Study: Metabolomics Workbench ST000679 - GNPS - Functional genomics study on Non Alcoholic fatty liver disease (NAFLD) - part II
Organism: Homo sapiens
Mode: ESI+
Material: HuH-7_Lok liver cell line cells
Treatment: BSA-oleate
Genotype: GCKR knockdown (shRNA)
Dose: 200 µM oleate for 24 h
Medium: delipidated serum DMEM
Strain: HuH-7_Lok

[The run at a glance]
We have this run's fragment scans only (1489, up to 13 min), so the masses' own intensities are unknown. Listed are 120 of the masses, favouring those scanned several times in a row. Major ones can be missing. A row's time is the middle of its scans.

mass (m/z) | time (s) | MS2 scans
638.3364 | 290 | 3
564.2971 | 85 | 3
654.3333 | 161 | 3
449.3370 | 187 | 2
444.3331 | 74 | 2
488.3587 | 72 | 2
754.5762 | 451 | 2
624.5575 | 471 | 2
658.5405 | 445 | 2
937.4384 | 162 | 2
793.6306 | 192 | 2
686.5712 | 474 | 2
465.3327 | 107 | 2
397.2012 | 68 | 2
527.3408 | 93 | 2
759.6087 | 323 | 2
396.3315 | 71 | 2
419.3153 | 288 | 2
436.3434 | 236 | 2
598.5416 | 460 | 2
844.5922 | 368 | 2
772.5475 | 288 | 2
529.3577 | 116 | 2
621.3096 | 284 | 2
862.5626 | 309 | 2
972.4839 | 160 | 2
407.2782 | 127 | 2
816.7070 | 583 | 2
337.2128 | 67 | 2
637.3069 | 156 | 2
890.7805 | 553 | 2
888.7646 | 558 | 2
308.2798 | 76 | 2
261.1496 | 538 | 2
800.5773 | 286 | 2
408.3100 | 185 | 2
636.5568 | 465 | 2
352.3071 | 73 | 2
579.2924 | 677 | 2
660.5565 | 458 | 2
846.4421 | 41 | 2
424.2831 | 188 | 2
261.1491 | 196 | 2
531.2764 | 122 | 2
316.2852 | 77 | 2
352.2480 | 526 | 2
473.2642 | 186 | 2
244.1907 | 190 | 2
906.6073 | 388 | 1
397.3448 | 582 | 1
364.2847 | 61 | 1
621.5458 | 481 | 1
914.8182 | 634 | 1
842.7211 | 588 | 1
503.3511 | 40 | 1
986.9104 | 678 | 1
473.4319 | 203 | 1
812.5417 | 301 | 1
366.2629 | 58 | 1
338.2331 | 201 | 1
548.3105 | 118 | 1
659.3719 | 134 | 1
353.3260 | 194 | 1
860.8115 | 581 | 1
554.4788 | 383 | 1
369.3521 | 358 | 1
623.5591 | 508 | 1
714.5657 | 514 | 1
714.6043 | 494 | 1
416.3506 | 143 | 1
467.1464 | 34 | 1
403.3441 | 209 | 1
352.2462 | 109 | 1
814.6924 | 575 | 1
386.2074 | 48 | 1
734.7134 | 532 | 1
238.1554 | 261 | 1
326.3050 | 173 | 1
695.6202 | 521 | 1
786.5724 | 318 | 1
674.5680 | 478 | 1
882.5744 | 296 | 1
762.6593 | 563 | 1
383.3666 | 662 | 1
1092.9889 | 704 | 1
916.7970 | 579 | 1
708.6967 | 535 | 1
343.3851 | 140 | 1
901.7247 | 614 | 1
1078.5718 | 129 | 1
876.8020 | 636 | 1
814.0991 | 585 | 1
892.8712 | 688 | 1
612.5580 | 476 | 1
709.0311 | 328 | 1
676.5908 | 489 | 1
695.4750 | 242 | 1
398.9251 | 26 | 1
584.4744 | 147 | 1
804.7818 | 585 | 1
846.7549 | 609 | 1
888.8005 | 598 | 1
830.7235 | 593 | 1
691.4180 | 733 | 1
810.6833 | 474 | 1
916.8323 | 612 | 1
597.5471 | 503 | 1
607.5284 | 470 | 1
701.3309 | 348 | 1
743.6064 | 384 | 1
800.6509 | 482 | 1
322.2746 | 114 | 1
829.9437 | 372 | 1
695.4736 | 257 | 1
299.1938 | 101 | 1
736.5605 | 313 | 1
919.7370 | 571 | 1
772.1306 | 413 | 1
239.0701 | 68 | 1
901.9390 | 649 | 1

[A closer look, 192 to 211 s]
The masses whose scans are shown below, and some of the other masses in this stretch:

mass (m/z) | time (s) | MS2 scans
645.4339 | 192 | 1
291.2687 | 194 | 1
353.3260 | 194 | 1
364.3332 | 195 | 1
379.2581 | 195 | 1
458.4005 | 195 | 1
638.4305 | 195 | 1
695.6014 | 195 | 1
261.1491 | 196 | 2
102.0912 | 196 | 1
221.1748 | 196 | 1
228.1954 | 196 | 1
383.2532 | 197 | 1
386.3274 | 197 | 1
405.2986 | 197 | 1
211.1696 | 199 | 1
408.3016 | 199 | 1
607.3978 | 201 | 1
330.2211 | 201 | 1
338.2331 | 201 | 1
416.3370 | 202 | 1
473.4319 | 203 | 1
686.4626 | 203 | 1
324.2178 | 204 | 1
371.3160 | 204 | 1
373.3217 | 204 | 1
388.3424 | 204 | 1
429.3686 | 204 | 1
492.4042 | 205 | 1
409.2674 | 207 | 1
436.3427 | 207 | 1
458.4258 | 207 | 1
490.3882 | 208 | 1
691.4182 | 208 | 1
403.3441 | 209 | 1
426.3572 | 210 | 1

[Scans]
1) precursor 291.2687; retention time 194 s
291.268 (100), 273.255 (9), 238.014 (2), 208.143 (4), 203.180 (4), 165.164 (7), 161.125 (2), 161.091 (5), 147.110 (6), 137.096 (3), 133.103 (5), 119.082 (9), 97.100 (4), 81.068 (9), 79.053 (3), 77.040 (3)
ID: Tentative composition C20H35O+.

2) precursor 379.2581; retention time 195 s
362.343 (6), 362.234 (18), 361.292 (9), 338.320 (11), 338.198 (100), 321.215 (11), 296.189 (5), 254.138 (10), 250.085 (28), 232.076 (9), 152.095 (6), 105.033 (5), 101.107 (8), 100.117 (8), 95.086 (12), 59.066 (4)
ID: Small ions: 101.107 C5H13N2+, 95.086 C7H11+.

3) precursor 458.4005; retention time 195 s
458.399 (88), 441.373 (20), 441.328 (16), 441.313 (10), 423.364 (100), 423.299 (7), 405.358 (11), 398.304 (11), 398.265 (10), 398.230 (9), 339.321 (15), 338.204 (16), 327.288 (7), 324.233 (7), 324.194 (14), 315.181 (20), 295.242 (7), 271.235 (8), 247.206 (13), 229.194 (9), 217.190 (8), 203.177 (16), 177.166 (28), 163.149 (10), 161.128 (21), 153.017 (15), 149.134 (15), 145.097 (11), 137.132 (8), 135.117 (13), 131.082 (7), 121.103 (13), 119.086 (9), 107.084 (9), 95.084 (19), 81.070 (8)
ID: Tentative composition C30H52NO2+.

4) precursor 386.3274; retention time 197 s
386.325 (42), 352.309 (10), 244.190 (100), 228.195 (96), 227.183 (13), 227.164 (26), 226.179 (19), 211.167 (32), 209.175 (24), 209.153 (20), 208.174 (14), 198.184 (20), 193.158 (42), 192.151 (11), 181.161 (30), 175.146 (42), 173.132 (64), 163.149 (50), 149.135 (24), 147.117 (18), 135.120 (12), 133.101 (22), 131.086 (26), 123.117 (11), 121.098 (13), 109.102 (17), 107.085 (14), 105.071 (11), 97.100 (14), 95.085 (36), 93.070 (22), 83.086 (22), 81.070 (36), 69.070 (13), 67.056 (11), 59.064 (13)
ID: Ranked ion formulas (unconfirmed): C22H44NO4+, score 0.75. If C22H44NO4+: fragments: 244.190 C13H26NO3+, 228.195 C13H26NO2+, 227.164 C13H23O3+, 226.179 C13H24NO2+, 209.153 C13H21O2+, 198.184 C12H24NO+, 193.158 C13H21O+, 173.132 C13H17+, 163.149 C12H19+, 147.117 C11H15+, 133.101 C10H13+, 131.086 C10H11+, 123.117 C9H15+, 109.102 C8H13+, 107.085 C8H11+, 97.100 C7H13+, 95.085 C7H11+, 93.070 C7H9+, 83.086 C6H11+, 81.070 C6H9+, 69.070 C5H9+.

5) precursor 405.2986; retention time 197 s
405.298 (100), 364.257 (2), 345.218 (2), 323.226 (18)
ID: Ion formula C23H42NaO4+; adduct and structure open. Another ion of the same compound would help confirm this.

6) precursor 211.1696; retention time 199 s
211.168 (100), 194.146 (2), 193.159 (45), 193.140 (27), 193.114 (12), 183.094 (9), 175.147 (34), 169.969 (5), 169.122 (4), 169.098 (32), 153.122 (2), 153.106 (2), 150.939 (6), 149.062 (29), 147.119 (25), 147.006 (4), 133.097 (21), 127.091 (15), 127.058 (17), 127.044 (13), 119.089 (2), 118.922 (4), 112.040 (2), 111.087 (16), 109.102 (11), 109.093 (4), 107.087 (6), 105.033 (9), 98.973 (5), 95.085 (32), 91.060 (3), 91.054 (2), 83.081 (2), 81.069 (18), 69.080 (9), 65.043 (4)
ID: Ion formula C13H23O2+; adduct and structure open.

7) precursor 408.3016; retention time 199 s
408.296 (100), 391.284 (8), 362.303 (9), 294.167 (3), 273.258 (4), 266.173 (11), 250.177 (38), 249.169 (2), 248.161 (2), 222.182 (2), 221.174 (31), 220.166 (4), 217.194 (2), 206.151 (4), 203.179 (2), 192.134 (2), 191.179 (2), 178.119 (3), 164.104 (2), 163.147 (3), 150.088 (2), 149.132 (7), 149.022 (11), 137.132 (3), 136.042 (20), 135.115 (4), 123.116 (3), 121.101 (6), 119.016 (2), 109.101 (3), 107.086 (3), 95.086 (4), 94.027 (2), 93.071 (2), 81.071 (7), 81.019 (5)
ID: Small ions: 149.132 C11H17+, 137.132 C10H17+, 123.116 C9H15+, 121.101 C9H13+, 109.101 C8H13+, 107.086 C8H11+, 95.086 C7H11+, 93.071 C7H9+, 81.071 C6H9+.

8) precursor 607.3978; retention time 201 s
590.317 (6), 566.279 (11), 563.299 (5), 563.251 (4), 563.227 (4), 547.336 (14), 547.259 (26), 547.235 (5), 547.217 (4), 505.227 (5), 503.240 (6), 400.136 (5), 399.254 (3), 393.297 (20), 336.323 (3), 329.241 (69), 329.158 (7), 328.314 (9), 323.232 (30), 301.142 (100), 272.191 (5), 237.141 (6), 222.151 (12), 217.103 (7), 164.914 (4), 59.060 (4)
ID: Tentative composition C36H56NaO6+. Confidence 0.84.
Peak assignments:
  323.232 C21H32NaO+
  547.336 C33H48NaO5+

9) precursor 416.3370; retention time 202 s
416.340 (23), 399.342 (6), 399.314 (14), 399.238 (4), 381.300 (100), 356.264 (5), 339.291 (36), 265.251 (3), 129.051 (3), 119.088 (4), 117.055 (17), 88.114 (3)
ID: Tentative composition C23H46NO5+.
Peak assignments:
  117.055 C5H9O3+
  339.291 C21H39O3+
  381.300 C23H41O4+
  416.340 precursor

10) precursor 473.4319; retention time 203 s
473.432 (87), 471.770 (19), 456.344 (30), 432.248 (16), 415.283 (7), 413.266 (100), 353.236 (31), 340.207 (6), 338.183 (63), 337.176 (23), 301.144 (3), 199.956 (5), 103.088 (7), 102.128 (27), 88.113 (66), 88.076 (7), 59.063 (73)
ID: Small ions: 102.128 C6H16N+, 88.113 C5H14N+, 88.076 C4H10NO+.

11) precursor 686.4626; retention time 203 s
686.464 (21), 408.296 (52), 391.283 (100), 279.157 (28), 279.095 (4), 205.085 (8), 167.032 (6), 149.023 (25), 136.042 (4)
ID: Tentative composition C40H64NO8+. Another ion of the same compound would help confirm this. Confidence 0.81.
Peak assignments:
  149.023 C8H5O3+
  205.085 C12H13O3+
  279.157 C16H23O4+
  391.283 C24H39O4+
  408.296 C20H42NO7+
  686.464 precursor

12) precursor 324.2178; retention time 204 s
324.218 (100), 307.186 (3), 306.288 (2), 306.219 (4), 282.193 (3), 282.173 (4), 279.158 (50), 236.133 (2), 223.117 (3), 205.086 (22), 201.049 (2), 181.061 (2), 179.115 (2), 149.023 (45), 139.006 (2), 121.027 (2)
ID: Tentative composition C18H30NO4+. This spectrum alone may not be enough to confirm it. Confidence 0.54.
Chance of each structure for C18H26O4 [M+NH4]+:
  0.17 Dipentyl phthalate, CCCCCOC(=O)c1ccccc1C(=O)OCCCCC
  0.83 not listed
Peak assignments:
  121.027 C7H5O2+
  149.023 C8H5O3+
  279.158 C16H23O4+
  324.218 precursor

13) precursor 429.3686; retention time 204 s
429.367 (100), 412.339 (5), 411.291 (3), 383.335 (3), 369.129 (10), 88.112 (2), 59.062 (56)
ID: Ion formula C24H49N2O4+; adduct and structure open. Another ion of the same compound would help confirm this.

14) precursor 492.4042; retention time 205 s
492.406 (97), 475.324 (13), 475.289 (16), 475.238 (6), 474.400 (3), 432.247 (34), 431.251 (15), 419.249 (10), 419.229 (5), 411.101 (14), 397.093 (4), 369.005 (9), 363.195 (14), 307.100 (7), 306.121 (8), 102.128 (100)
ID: Tentative composition C30H54NO4+. This scan alone may not settle the call.

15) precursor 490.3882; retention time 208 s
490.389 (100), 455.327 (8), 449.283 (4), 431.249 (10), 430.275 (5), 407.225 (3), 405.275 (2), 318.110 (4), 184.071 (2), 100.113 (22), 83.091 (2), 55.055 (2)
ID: Tentative composition C30H52NO4+. This scan alone may not settle the call.

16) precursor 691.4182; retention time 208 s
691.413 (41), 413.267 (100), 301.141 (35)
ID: Ion formula C40H60NaO8+; adduct and structure open. This scan alone may not settle the call. Confidence 0.91.

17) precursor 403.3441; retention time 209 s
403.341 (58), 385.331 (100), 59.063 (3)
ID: Ranked ion formulas (unconfirmed): C23H47O5+, score 0.72; C24H43N4O+, score 0.25. Top candidate: [M+H]+ of C23H46O5.

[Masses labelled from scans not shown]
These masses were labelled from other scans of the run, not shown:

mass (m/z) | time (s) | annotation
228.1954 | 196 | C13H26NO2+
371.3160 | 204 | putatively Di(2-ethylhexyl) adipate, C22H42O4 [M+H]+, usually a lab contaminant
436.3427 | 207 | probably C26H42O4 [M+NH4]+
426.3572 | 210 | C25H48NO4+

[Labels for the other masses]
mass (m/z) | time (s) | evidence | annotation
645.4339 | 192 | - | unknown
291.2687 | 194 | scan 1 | tentatively C20H35O+
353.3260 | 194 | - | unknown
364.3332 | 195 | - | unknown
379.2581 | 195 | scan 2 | unknown
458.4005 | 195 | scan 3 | tentatively C30H52NO2+
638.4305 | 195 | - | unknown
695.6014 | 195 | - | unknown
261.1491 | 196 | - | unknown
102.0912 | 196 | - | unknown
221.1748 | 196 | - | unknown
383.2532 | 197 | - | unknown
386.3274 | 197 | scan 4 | unknown
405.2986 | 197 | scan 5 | probably C23H42NaO4+
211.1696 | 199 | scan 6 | probably C13H23O2+
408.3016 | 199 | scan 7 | unknown
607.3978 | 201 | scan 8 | tentatively C36H56NaO6+
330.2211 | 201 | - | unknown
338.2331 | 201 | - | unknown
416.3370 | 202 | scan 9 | tentatively C23H46NO5+
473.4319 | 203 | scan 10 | unknown
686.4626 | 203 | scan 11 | tentatively C40H64NO8+
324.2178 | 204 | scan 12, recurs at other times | tentatively C18H30NO4+ (perhaps background, or a peak's tail)
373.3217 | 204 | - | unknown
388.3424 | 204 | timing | probably [M+NH4]+ of the molecule that gives 371.3160 (putatively Di(2-ethylhexyl) adipate), usually a lab contaminant
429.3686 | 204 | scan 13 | probably C24H49N2O4+
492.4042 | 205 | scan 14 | tentatively C30H54NO4+
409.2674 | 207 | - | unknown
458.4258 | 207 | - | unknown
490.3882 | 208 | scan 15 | tentatively C30H52NO4+
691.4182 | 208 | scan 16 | probably C40H60NaO8+
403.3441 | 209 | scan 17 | unknown

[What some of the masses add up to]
- At 204 s, 2 masses probably come from one molecule, putatively Di(2-ethylhexyl) adipate (C22H42O4), usually a lab contaminant: 371.3160 [M+H]+ and 388.3424 [M+NH4]+.